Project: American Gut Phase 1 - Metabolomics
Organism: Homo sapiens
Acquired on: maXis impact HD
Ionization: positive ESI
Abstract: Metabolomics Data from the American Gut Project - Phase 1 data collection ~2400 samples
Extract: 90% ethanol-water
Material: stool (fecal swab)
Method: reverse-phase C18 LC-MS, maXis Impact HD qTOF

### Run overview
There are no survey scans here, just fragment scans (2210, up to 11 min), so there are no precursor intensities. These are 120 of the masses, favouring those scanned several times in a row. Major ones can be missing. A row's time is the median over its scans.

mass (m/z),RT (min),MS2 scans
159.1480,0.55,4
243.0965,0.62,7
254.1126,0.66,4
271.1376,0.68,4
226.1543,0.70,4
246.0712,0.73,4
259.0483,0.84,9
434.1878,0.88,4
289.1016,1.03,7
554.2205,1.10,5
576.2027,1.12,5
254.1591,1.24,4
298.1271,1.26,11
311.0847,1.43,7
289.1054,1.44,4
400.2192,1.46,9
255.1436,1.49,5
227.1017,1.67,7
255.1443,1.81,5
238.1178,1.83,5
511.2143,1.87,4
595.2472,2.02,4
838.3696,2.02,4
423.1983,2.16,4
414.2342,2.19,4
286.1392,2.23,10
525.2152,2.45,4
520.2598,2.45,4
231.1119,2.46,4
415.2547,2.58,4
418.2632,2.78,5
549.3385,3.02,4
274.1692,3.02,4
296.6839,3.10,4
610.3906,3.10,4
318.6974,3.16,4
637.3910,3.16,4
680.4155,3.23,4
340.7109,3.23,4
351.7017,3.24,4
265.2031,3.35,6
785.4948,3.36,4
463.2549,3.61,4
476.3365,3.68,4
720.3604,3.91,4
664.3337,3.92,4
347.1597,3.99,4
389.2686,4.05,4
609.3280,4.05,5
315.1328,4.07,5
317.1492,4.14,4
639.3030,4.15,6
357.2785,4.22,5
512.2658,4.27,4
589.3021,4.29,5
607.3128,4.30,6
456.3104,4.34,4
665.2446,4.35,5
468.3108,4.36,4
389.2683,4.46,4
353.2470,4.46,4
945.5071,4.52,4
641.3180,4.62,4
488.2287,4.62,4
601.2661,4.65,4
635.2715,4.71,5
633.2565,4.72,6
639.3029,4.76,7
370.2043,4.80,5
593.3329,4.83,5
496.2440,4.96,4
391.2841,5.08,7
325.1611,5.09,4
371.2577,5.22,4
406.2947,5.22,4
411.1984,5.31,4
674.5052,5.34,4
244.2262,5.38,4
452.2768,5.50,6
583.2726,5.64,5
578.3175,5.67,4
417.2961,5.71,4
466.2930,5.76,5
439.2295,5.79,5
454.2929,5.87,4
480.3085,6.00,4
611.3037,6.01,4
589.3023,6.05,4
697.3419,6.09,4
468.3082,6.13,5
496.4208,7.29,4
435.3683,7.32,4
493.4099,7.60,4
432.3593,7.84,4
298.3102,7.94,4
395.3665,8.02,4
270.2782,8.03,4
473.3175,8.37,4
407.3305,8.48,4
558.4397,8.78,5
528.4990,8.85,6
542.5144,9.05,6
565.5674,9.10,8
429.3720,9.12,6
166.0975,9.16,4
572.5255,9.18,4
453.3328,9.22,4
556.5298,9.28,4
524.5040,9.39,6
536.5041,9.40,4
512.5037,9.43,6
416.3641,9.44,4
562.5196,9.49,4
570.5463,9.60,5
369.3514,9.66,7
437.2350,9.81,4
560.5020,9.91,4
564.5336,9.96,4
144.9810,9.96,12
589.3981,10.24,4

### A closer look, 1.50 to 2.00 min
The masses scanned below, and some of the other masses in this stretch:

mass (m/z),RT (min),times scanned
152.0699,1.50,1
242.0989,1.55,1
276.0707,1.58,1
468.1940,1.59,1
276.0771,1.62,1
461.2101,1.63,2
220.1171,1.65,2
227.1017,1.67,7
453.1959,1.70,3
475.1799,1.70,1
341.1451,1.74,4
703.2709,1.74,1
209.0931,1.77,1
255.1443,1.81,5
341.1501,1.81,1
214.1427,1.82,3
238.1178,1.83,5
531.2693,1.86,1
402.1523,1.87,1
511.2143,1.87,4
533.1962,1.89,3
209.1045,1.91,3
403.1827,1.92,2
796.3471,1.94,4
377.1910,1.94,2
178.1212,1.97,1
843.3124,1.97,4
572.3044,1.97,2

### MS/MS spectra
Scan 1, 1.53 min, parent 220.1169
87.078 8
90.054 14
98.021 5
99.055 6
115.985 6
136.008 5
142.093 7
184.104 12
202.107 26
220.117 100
[M+H]+ of C9H17NO5; a weak lead is pantothenic acid, CC(C)(CO)C(O)C(=O)NCCC(=O)O or something close to it.

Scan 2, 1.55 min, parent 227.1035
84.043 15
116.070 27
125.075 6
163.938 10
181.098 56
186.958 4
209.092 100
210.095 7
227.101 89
[M+H]+ of C10H14N2O4; a weak lead is Cyclo(Pro-Glu), O=C(O)CCC1NC(=O)C2CCCN2C1=O or something close to it. This scan alone may not settle the call.
Peaks:
m/z 84.043 C4H6NO+
m/z 116.070 C5H10NO2+
m/z 209.092 C10H13N2O3+ (loss of H2O)
m/z 227.101 C10H15N2O4+ precursor

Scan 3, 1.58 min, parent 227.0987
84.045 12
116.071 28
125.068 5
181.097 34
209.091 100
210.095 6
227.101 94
Fragments with one fitting formula: 116.071 C5H10NO2+, 84.045 C4H6NO+.

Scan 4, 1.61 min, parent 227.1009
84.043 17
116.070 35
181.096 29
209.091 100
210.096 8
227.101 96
C10H15N2O4+; most likely C10H14N2O4 as [M+H]+. No structure assigned.
Peaks:
m/z 84.043 C4H6NO+
m/z 116.070 C5H10NO2+
m/z 181.096 C9H13N2O2+ (loss of CH2O2)
m/z 209.091 C10H13N2O3+ (loss of H2O)
m/z 227.101 C10H15N2O4+ precursor

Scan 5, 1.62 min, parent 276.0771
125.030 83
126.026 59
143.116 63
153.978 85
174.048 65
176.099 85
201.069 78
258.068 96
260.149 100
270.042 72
Ion formula probably C13H11FN3O3+. Much of the strong signal is not assigned to this ion.

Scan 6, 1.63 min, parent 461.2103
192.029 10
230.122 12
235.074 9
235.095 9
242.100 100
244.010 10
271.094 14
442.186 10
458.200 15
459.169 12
Comes out with scan 1, and together they fit one molecule, C9H17NO5, as [M+H]+ there and [2M+Na]+ here. The ion is then C18H34N2NaO10+.
Peaks:
m/z 192.029 C9H6NO4+
m/z 235.074 C16H11O2+
m/z 235.095 C13H15O4+

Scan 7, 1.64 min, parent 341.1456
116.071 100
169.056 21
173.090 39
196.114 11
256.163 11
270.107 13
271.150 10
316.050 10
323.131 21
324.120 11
Ion formula probably C14H21N4O6+.
Peaks:
m/z 116.071 C5H10NO2+
m/z 173.090 C7H13N2O3+
m/z 270.107 C11H16N3O5+ (loss of C3H5NO)
m/z 271.150 C12H21N3O4+•
m/z 323.131 C14H19N4O5+ (loss of H2O)
Structure candidates for C14H20N4O6 [M+H]+, most likely first:
O=C(CNC(=O)C1CCC(=O)N1)NCC(=O)N1CCCC1C(=O)O (in silico) (11%)
other (89%)

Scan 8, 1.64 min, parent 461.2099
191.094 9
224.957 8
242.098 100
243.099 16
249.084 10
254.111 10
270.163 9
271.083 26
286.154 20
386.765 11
Appears at about the same time as scan 1, and together they fit one molecule, C9H17NO5, as [M+H]+ there and [2M+Na]+ here. [2M+Na]+ of C9H17NO5, probably pantothenic acid, CC(C)(CO)C(O)C(=O)NCCC(=O)O. This ion alone may not settle the call.
Peaks:
m/z 242.098 C9H17NNaO5+

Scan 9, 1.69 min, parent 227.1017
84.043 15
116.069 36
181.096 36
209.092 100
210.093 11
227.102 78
Composition C10H15N2O4+; not identified further.
Peaks:
m/z 84.043 C4H6NO+
m/z 116.069 C5H10NO2+
m/z 181.096 C9H13N2O2+ (loss of CH2O2)
m/z 209.092 C10H13N2O3+ (loss of H2O)
m/z 227.102 C10H15N2O4+ precursor

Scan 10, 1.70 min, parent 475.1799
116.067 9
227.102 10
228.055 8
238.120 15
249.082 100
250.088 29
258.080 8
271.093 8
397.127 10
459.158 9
Elutes with scan 2, and the two masses fit one molecule, C10H14N2O4, as [M+H]+ there and [2M+Na]+ here. Without that clue: Unknown.

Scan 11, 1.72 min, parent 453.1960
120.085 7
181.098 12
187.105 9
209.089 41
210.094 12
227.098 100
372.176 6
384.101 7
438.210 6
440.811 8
Comes out with scan 2, and together they fit one molecule, C10H14N2O4, as [M+H]+ there and [2M+H]+ here. The ion is then C20H29N4O8+.
Peaks:
m/z 187.105 C8H15N2O3+
m/z 209.089 C10H13N2O3+
m/z 227.098 C5H15N4O6+
m/z 372.176 C16H26N3O7+ (loss of C4H3NO)

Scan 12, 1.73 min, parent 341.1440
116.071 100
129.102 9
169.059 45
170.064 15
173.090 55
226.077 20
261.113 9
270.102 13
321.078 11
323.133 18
Neutral losses: H2O to 323.133. Fragments with one fitting formula: 116.071 C5H10NO2+.

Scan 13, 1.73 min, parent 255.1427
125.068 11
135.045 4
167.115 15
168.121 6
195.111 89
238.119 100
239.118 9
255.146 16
Ion formula probably C11H19N4O3+. This scan alone may not settle the call.
Peaks:
m/z 167.115 C9H15N2O+ (loss of C2H4N2O2)
m/z 195.111 C10H15N2O2+ (loss of CH4N2O)
m/z 238.119 C11H16N3O3+ (loss of NH3)
m/z 255.146 C11H19N4O3+ precursor

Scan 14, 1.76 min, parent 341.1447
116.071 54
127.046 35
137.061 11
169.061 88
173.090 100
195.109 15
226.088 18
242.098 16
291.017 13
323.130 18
Fragments with one fitting formula: 116.071 C5H10NO2+.

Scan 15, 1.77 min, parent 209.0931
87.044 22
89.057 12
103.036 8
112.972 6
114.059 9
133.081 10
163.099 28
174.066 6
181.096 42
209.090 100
Ion formula probably C10H13N2O3+. This spectrum alone may not be enough to confirm it.

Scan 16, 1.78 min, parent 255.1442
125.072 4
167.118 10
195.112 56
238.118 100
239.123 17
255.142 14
Ion formula probably C11H19N4O3+. This scan alone may not settle the call.
Peaks:
m/z 167.118 C9H15N2O+ (loss of C2H4N2O2)
m/z 195.112 C10H15N2O2+ (loss of CH4N2O)
m/z 238.118 C11H16N3O3+ (loss of NH3)
m/z 255.142 C11H19N4O3+ precursor

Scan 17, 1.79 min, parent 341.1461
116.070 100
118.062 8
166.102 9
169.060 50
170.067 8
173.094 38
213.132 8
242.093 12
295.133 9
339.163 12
Ion formula probably C14H21N4O6+.
Peaks:
m/z 116.070 C5H10NO2+
m/z 169.060 C7H9N2O3+
m/z 173.094 C12H13O+
m/z 213.132 C9H17N4O2+
Structure candidates for C14H20N4O6 [M+H]+, most likely first:
O=C(CNC(=O)C1CCC(=O)N1)NCC(=O)N1CCCC1C(=O)O (in silico) (11%)
other (89%)

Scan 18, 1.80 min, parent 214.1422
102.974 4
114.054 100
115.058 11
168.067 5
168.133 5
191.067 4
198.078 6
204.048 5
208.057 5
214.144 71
Fragments with one fitting formula: 114.054 C5H8NO2+. Candidate ion formulas, none certain: C11H20NO3+, score 0.22.

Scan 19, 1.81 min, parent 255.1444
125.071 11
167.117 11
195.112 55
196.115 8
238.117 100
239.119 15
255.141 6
C11H19N4O3+; most likely C11H18N4O3 as [M+H]+. No structure assigned.
Peaks:
m/z 125.071 C6H9N2O+
m/z 167.117 C9H15N2O+ (loss of C2H4N2O2)
m/z 195.112 C10H15N2O2+ (loss of CH4N2O)
m/z 238.117 C11H16N3O3+ (loss of NH3)
m/z 255.141 C11H19N4O3+ precursor
Structure candidates for C11H18N4O3 [M+H]+, most likely first:
NC(=O)NCCCC1NC(=O)C2CCCN2C1=O (in silico) (22%)
other (78%)

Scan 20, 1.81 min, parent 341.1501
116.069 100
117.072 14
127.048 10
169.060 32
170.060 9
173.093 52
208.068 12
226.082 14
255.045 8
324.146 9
Ion formula probably C19H21N2O4+.
Peaks:
m/z 116.069 C5H10NO2+
m/z 169.060 C7H9N2O3+
Structure candidates for C19H20N2O4 [M+H]+, most likely first:
O=C(Cc1cccc2ccccc12)NCC(=O)N1CCCC1C(=O)O (14%)
other (86%)

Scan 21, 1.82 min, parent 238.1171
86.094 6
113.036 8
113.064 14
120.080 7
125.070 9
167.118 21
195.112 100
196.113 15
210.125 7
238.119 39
Elutes with scan 19, and the two masses fit one molecule, C11H18N4O3, as [M+H]+ there and [M+H-NH3]+ here. That would make the ion C11H16N3O3+.
Peaks:
m/z 120.080 C8H10N+
m/z 125.070 C6H9N2O+
m/z 195.112 C10H15N2O2+ (loss of HNCO)
m/z 238.119 C11H16N3O3+ precursor

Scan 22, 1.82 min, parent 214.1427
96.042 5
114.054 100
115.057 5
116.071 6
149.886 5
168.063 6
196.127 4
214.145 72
Fragments with one fitting formula: 116.071 C5H10NO2+. Candidate ion formulas, none certain: C11H20NO3+, score 0.28.

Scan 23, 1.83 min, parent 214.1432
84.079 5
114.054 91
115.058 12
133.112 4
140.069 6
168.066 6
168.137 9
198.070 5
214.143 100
Ion formula probably C11H20NO3+. This scan alone may not settle the call.
Peaks:
m/z 84.079 C5H10N+
m/z 114.054 C5H8NO2+
m/z 140.069 C7H10NO2+ (loss of C4H10O)
m/z 168.137 C10H18NO+ (loss of CH2O2)
m/z 214.143 C11H20NO3+ precursor

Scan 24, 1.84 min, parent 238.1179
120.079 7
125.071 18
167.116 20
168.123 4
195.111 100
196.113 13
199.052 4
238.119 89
Comes out with scan 19, and together they fit one molecule, C11H18N4O3, as [M+H]+ there and [M+H-NH3]+ here. That would make the ion C11H16N3O3+.
Peaks:
m/z 120.079 C8H10N+
m/z 125.071 C6H9N2O+
m/z 167.116 C9H15N2O+ (loss of C2HNO2)
m/z 195.111 C10H15N2O2+ (loss of HNCO)
m/z 238.119 C11H16N3O3+ precursor
Structure candidates for C11H15N3O3 [M+H]+, most likely first:
O=C=NCCCCN1C(=O)C2CCCN2C1=O (in silico) (10%)
other (90%)

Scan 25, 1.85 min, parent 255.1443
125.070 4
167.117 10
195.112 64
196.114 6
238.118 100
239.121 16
Composition C11H19N4O3+; not identified further.
Peaks:
m/z 125.070 C6H9N2O+
m/z 167.117 C9H15N2O+ (loss of C2H4N2O2)
m/z 195.112 C10H15N2O2+ (loss of CH4N2O)
m/z 238.118 C11H16N3O3+ (loss of NH3)

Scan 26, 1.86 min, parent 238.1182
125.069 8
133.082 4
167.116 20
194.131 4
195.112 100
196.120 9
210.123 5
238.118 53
Elutes with scan 19, and together they fit one molecule, C11H18N4O3, as [M+H]+ there and [M+H-NH3]+ here. That would make the ion C11H16N3O3+.
Peaks:
m/z 167.116 C9H15N2O+ (loss of C2HNO2)
m/z 195.112 C10H15N2O2+ (loss of HNCO)
m/z 210.123 C10H16N3O2+ (loss of CO)
m/z 238.118 C11H16N3O3+ precursor
Structure candidates for C11H15N3O3 [M+H]+, most likely first:
O=C=NCCCCN1C(=O)C2CCCN2C1=O (in silico) (10%)
other (90%)

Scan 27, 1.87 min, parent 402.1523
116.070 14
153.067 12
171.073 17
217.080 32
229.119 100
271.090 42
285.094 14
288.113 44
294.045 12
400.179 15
Fragments with one fitting formula: 116.070 C5H10NO2+.

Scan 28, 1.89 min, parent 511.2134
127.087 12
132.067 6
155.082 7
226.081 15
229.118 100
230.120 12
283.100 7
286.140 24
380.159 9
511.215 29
Fragments with one fitting formula: 127.087 C6H11N2O+. Candidate ion formulas, none certain: C27H29F2N4O4+, score 0.08.

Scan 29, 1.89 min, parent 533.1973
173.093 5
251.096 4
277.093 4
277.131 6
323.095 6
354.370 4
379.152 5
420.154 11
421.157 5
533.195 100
Unknown.

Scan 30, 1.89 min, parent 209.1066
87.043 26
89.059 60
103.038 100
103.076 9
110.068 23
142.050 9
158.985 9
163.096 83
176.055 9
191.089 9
No annotation.

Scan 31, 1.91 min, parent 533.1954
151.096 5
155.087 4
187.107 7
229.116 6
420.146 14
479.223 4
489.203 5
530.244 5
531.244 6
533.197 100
Neutral losses: CO2 to 489.203.

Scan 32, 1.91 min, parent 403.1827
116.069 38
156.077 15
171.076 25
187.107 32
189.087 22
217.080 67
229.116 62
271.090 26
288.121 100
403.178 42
Fragments with one fitting formula: 116.069 C5H10NO2+. Candidate ion formulas, none certain: C21H27N2O6+, score 0.11; C16H27N4O8+, score 0.10.

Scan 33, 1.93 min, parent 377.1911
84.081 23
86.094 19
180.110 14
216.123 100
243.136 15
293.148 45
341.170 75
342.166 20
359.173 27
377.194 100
Neutral losses: 2 H2O to 341.170. Fragments with one fitting formula: 84.081 C5H10N+.

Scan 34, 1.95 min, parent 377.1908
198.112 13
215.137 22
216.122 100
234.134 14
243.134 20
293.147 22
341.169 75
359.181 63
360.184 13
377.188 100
Ion formula probably C16H29N2O8+. This spectrum alone may not be enough to confirm it.
Peaks:
m/z 198.112 C10H16NO3+
m/z 215.137 C10H19N2O3+
m/z 216.122 C10H18NO4+
m/z 234.134 C10H20NO5+
m/z 243.134 C11H19N2O4+
m/z 293.147 C15H21N2O4+
m/z 341.169 C16H25N2O6+ (loss of 2 H2O)
m/z 359.181 C16H27N2O7+ (loss of H2O)
m/z 377.188 C16H29N2O8+ precursor

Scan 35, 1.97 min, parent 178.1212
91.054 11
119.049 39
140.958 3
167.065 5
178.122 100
Ion formula probably C11H16NO+.
Peaks:
m/z 91.054 C7H7+ (loss of C4H9NO)
m/z 119.049 C8H7O+ (loss of C3H9N)
m/z 178.122 C11H16NO+ precursor

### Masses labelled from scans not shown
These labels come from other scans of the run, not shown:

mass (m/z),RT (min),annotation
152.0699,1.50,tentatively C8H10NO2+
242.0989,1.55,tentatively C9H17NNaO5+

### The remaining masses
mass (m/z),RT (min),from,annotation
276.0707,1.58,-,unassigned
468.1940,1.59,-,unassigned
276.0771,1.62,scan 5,tentatively C13H11FN3O3+ (the spectrum may be mixed)
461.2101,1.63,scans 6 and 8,"likely pantothenic acid, C9H17NO5 [2M+Na]+"
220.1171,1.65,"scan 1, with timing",probably [M+H]+ of the molecule that gives 461.2101 (likely pantothenic acid)
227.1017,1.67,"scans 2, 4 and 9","tentatively Cyclo(Pro-Glu) or an isomer, C10H14N2O4 [M+H]+"
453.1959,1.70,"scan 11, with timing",probably [2M+H]+ of the molecule that gives 227.1017 (tentatively Cyclo(Pro-Glu) or an isomer)
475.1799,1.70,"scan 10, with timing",probably [2M+Na]+ of the molecule that gives 227.1017 (tentatively Cyclo(Pro-Glu) or an isomer)
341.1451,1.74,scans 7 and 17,tentatively C14H21N4O6+
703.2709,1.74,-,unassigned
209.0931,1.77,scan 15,tentatively C10H13N2O3+
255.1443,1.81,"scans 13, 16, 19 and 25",probably C11H18N4O3 [M+H]+
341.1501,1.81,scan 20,tentatively C19H21N2O4+
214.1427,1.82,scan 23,tentatively C11H20NO3+
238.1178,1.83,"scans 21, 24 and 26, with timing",probably [M+H-NH3]+ of the molecule that gives 255.1443 (C11H18N4O3)
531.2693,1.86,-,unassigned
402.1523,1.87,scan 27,unassigned
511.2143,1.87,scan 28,unassigned
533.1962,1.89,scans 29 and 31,unassigned
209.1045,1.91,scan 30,unassigned
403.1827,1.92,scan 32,unassigned
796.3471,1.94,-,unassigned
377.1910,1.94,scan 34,tentatively C16H29N2O8+
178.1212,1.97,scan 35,tentatively C11H16NO+
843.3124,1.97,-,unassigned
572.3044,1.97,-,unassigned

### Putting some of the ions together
- At 1.63 min, 2 masses probably come from one molecule, likely pantothenic acid (C9H17NO5): 461.2101 [2M+Na]+ and 220.1171 [M+H]+.
- At 1.67 min, 3 masses probably come from one molecule, tentatively Cyclo(Pro-Glu) or an isomer (C10H14N2O4): 227.1017 [M+H]+, 453.1959 [2M+H]+ and 475.1799 [2M+Na]+.
- At 1.81 min, 2 masses probably come from one molecule, C11H18N4O3: 255.1443 [M+H]+ and 238.1178 [M+H-NH3]+.